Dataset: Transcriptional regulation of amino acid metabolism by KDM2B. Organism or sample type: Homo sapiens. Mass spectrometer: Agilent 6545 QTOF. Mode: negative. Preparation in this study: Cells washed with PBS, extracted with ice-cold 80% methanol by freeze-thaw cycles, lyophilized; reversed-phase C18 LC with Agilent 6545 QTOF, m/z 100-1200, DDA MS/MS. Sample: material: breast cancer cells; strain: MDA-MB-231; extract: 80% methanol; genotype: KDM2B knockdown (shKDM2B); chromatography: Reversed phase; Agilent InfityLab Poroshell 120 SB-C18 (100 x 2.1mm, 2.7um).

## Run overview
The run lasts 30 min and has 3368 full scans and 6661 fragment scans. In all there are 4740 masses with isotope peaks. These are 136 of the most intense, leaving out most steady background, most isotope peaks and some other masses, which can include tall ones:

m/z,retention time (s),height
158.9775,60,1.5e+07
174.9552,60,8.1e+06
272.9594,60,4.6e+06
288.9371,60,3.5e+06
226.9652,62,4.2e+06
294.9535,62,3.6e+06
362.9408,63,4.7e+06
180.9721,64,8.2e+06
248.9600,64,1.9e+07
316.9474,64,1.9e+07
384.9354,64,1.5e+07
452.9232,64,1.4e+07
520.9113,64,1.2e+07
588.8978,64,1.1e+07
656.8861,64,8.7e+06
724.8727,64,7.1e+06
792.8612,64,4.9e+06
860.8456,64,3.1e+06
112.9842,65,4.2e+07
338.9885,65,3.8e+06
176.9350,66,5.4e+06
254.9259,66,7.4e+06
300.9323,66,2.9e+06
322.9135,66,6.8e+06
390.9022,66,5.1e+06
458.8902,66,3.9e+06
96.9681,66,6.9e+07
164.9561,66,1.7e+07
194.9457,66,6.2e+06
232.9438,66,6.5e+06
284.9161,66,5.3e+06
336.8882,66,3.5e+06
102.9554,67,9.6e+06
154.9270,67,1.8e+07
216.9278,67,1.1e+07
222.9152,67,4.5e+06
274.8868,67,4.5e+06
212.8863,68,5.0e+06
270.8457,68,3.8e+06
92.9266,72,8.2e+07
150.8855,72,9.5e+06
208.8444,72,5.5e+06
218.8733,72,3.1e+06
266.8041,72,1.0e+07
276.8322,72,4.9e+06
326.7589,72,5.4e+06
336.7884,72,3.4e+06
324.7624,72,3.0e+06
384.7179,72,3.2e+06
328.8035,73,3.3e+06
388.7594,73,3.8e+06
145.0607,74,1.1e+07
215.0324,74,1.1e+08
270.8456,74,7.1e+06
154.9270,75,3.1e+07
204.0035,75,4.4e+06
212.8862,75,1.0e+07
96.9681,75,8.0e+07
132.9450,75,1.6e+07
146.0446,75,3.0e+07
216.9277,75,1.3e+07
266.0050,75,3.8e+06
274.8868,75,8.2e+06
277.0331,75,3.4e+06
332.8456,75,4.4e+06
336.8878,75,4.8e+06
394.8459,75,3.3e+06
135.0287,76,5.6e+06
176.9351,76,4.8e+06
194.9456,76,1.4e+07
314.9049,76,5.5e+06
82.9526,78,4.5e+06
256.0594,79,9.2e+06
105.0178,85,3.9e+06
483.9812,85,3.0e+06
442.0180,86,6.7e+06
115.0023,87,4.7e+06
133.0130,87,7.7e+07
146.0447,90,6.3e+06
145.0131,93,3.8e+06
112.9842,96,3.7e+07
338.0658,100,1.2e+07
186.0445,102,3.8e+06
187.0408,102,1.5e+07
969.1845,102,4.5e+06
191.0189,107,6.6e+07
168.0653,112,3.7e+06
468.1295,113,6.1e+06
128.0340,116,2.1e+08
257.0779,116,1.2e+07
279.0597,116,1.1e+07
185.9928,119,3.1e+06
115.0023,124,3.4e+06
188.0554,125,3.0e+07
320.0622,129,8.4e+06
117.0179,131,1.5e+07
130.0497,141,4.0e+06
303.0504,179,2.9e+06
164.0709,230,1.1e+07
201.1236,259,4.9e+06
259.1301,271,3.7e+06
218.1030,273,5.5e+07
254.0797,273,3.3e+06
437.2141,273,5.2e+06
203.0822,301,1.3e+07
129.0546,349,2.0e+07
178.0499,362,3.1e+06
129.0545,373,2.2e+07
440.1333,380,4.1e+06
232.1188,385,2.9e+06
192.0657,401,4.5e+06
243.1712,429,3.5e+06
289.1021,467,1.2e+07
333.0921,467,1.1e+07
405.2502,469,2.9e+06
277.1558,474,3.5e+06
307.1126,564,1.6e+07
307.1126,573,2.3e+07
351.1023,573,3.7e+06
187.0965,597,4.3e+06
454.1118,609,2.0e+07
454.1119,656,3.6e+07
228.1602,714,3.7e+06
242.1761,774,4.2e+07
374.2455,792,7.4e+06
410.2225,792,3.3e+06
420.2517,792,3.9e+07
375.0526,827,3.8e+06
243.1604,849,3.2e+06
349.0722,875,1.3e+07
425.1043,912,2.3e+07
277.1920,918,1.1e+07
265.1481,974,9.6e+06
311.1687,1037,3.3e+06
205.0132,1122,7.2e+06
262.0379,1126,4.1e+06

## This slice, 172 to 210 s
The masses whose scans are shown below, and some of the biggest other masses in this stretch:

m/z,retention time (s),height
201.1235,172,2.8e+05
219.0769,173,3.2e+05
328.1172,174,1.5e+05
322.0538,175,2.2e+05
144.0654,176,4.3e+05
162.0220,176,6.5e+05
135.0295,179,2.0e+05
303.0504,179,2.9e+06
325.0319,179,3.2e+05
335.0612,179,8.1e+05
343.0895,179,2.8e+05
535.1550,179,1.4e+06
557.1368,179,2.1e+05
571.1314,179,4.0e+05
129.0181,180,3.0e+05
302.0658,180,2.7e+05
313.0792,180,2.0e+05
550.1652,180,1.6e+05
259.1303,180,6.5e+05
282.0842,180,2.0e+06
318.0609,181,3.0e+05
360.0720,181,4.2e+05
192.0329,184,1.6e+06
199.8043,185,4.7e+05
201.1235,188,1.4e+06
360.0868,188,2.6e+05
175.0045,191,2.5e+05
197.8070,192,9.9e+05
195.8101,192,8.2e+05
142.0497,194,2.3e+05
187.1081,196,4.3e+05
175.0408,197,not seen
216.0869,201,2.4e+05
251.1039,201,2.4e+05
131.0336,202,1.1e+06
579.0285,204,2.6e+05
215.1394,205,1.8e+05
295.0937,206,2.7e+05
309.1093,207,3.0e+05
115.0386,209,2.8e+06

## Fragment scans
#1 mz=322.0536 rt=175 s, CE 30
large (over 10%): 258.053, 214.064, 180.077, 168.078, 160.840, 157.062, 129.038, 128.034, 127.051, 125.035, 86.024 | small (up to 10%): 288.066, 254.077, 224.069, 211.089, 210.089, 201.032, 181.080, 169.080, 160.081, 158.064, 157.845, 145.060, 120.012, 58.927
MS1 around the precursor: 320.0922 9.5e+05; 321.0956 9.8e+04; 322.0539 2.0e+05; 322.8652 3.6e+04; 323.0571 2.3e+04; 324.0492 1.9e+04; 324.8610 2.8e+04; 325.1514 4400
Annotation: Candidate ion formulas, none certain: C10H16N3O5S2- 0.70. Top candidate: [M-H]- of C10H17N3O5S2. If C10H16N3O5S2-: fragments: 258.053 C9H12N3O4S-, 224.069 C6H14N3O4S-, 214.064 C8H12N3O2S-, 201.032 C7H9N2O3S-, 180.077 C8H10N3O2-, 145.060 C5H9N2O3-, 128.034 C5H6NO3-, 127.051 C5H7N2O2-, 125.035 C5H5N2O2-, 120.012 C3H6NO2S-, 86.024 C3H4NO2-.

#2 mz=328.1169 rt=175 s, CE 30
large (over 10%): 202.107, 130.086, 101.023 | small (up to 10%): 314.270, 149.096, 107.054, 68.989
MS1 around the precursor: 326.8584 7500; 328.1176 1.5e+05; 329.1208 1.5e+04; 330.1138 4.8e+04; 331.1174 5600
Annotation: Tentative composition C12H23ClNO7-. Estimated probability 0.52.
Peak formulas, by exact mass: 101.023 = C4H5O3-; 130.086 = C6H12NO2-; 202.107 = C9H16NO4-

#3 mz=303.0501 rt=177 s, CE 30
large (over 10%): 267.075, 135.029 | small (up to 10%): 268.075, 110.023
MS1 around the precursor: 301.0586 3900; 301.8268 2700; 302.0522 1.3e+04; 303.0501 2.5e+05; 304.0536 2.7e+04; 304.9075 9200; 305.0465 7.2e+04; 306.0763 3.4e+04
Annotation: The ion is C10H12ClN4O5-. This ion alone may not settle the call.

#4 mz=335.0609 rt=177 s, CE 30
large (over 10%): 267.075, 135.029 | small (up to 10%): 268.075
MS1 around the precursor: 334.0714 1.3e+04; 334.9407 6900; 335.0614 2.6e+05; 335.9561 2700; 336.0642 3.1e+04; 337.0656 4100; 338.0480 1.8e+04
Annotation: Elutes with scan 3, and the two masses fit one molecule, C10H12N4O5, as [M+Cl]- there and [M-H+HCOONa]- here. So this ion is probably C11H12N4NaO7-.

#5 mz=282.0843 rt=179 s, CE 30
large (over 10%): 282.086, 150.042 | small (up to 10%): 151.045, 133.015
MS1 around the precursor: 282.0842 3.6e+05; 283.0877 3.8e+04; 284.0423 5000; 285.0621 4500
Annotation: Tentatively Guanosine, Nc1nc2c(ncn2C2OC(CO)C(O)C2O)c(=O)[nH]1 (C10H13N5O5, [M-H]-). Estimated probability 0.65. Class: Purine nucleosides.
Peak formulas, by exact mass: 150.042 = C5H4N5O-
Chance of each structure for C10H13N5O5 [M-H]-: Guanosine, Nc1nc2c(ncn2C2OC(CO)C(O)C2O)c(=O)[nH]1 65%; Crotonoside, Nc1nc(O)nc2c1ncn2C1OC(CO)C(O)C1O 6%; none of these 29%

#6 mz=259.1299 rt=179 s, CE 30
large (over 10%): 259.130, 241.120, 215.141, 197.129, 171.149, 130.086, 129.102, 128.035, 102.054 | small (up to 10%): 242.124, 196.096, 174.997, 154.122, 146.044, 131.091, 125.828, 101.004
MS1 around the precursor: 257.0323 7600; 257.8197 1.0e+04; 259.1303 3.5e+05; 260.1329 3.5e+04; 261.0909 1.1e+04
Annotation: Precursor loses C5H7NO3 to 130.086.

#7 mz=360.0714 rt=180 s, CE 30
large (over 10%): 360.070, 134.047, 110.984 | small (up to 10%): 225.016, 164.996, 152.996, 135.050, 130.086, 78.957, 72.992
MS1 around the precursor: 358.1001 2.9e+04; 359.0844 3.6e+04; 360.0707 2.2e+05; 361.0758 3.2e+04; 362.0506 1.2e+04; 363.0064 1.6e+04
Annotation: Likely COP(=O)(O)OCC1OC(n2cnc3c(N)ncnc32)C(O)C1O (C11H16N5O7P, [M-H]-). Estimated probability 0.72. Class: Purine nucleotides.
Peak formulas, by exact mass: 110.984 = CH4O4P-; 134.047 = C5H4N5- deprotonated adenine; 360.070 = C11H15N5O7P- precursor
Chance of each structure for C11H16N5O7P [M-H]-: COP(=O)(O)OCC1OC(n2cnc3c(N)ncnc32)C(O)C1O 72%; COP(=O)(O)OC1C(CO)OC(n2cnc3c(N)ncnc32)C1O 3%; none of these 25%

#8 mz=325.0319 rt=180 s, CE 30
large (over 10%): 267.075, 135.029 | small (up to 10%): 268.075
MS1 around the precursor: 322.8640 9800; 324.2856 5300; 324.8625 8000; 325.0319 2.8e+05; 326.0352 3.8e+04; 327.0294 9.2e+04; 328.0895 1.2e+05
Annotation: The ion is C10H11ClN4NaO5-. This ion alone may not settle the call.

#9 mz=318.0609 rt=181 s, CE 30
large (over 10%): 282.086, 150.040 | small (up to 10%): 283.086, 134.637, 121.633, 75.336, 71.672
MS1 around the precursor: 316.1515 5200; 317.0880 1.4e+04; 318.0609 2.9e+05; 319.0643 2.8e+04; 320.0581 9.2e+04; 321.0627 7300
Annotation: Appears at about the same time as scan 5, and the two masses fit one molecule, C10H13N5O5, as [M-H]- there and [M+Cl]- here. That would make the ion C10H13ClN5O5-.

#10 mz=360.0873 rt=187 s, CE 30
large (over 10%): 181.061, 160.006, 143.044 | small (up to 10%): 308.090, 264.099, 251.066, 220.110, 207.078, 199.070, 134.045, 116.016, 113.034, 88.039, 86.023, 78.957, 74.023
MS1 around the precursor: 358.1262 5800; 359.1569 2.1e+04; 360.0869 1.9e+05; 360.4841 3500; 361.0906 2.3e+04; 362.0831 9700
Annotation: Tentative composition C13H18N3O7S-. Estimated probability 0.69.
Peak formulas, by exact mass: 116.016 = C4H6NOS-; 143.044 = C5H7N2O3-; 160.006 = C5H6NO3S-; 181.061 = C8H9N2O3-; 251.066 = C11H11N2O5-
Chance of each structure for C13H19N3O7S [M-H]-: O=C(O)CNC(=O)C1CSCCC(=O)NC(C(=O)O)CCC(=O)N1 26%; C=CC(=O)NC(CCC(=O)NC(CS)C(=O)NCC(=O)O)C(=O)O (in silico) 8%; none of these 66%

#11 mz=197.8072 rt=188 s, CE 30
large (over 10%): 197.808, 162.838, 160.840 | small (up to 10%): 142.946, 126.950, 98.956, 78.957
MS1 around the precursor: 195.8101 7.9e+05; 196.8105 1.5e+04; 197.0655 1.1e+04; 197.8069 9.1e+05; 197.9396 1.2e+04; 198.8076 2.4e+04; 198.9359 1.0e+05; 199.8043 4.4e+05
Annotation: Likely inorganic or metal-containing ion. Estimated probability 0.80.

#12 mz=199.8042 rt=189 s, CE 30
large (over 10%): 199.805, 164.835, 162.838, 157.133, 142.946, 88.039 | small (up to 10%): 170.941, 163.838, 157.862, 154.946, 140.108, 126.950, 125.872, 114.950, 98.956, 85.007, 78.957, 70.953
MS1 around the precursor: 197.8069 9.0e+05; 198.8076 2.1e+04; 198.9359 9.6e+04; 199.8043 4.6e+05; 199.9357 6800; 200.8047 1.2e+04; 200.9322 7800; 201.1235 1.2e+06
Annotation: Likely inorganic or metal-containing ion. Estimated probability 0.80.

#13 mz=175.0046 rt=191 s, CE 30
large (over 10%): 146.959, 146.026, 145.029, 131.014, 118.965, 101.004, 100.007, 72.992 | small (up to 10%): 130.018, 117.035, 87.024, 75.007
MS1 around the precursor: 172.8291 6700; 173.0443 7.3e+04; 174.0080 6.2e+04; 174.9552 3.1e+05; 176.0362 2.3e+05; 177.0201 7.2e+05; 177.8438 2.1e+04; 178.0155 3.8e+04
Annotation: Precursor loses CO2 to 131.014, C2H2O3 to 101.004.

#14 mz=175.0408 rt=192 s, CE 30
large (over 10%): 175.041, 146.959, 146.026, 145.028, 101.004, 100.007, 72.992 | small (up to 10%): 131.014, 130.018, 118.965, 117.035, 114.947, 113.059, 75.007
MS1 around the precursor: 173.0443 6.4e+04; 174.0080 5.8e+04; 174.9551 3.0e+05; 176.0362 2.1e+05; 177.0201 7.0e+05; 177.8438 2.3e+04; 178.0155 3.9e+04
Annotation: Precursor loses CH2O to 145.028, C2H5NO2 to 100.007.

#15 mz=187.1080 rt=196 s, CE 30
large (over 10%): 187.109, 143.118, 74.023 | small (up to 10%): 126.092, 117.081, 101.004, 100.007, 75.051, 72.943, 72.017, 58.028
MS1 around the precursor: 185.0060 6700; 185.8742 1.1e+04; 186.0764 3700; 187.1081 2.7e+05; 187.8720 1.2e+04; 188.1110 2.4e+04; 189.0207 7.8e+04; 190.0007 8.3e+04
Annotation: Precursor loses CO2 to 143.118.

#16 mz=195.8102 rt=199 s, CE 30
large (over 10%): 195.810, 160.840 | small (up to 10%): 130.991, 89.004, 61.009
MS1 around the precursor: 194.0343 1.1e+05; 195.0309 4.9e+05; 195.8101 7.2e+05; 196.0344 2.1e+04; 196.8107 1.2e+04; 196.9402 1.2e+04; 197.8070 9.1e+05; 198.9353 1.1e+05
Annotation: Likely inorganic or metal-containing ion. Estimated probability 0.80.

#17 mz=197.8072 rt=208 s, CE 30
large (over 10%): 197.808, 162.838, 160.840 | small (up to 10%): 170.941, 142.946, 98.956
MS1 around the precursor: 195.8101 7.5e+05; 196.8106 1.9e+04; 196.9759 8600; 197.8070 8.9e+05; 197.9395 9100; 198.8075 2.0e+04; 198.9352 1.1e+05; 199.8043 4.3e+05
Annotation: Likely inorganic or metal-containing ion. Estimated probability 0.80.

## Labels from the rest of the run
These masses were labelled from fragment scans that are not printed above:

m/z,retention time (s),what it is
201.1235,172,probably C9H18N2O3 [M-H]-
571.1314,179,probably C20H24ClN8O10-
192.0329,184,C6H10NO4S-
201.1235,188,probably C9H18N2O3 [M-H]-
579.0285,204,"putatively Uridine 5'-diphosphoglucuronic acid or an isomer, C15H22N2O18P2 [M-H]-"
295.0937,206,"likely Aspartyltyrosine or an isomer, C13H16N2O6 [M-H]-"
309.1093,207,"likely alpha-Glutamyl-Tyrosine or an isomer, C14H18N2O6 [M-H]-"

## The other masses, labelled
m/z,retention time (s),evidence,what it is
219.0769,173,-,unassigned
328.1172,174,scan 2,tentatively C12H23ClNO7-
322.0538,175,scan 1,unassigned
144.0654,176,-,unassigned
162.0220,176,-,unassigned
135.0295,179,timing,probably an in-source fragment of the molecule that gives 303.0504 (C10H12N4O5)
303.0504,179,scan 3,"probably C10H12ClN4O5-, which with 313.0792, 335.0612, 535.1550, 557.1368 and 135.0295 fits [M+Cl]- of C10H12N4O5"
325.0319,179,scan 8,probably C10H11ClN4NaO5-
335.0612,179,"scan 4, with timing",probably [M-H+HCOONa]- of the molecule that gives 303.0504 (C10H12N4O5)
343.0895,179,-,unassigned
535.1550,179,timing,probably [2M-H]- of the molecule that gives 303.0504 (C10H12N4O5)
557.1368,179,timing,probably [2M+Na-2H]- of the molecule that gives 303.0504 (C10H12N4O5)
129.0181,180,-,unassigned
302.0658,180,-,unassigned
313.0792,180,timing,probably [M+HCOO]- of the molecule that gives 303.0504 (C10H12N4O5)
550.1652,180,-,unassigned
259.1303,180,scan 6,unassigned
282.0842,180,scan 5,"tentatively Guanosine, C10H13N5O5 [M-H]-"
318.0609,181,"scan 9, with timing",probably [M+Cl]- of the molecule that gives 282.0842 (tentatively Guanosine)
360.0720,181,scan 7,"likely COP(=O)(O)OCC1OC(n2cnc3c(N)ncnc32)C(O)C1O, C11H16N5O7P [M-H]-"
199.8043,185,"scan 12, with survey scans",probably an isotope peak of 197.8070
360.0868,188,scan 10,tentatively C13H18N3O7S-
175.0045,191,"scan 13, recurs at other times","unassigned (perhaps background, or a peak's tail)"
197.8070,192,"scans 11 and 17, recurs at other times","probably an inorganic or metal-containing ion (perhaps background, or a peak's tail)"
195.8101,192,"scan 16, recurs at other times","probably an inorganic or metal-containing ion (perhaps background, or a peak's tail)"
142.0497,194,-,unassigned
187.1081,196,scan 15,unassigned
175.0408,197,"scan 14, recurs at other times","unassigned (perhaps background, or a peak's tail)"
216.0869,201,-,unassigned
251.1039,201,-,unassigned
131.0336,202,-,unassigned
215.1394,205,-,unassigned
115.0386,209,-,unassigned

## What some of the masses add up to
- At 179 s, 6 masses probably come from one molecule, C10H12N4O5: 303.0504 [M+Cl]-, 313.0792 [M+HCOO]-, 335.0612 [M-H+HCOONa]-, 535.1550 [2M-H]-, 557.1368 [2M+Na-2H]- and 135.0295 fragment.
- At 180 s, 2 masses probably come from one molecule, tentatively Guanosine (C10H13N5O5): 282.0842 [M-H]- and 318.0609 [M+Cl]-.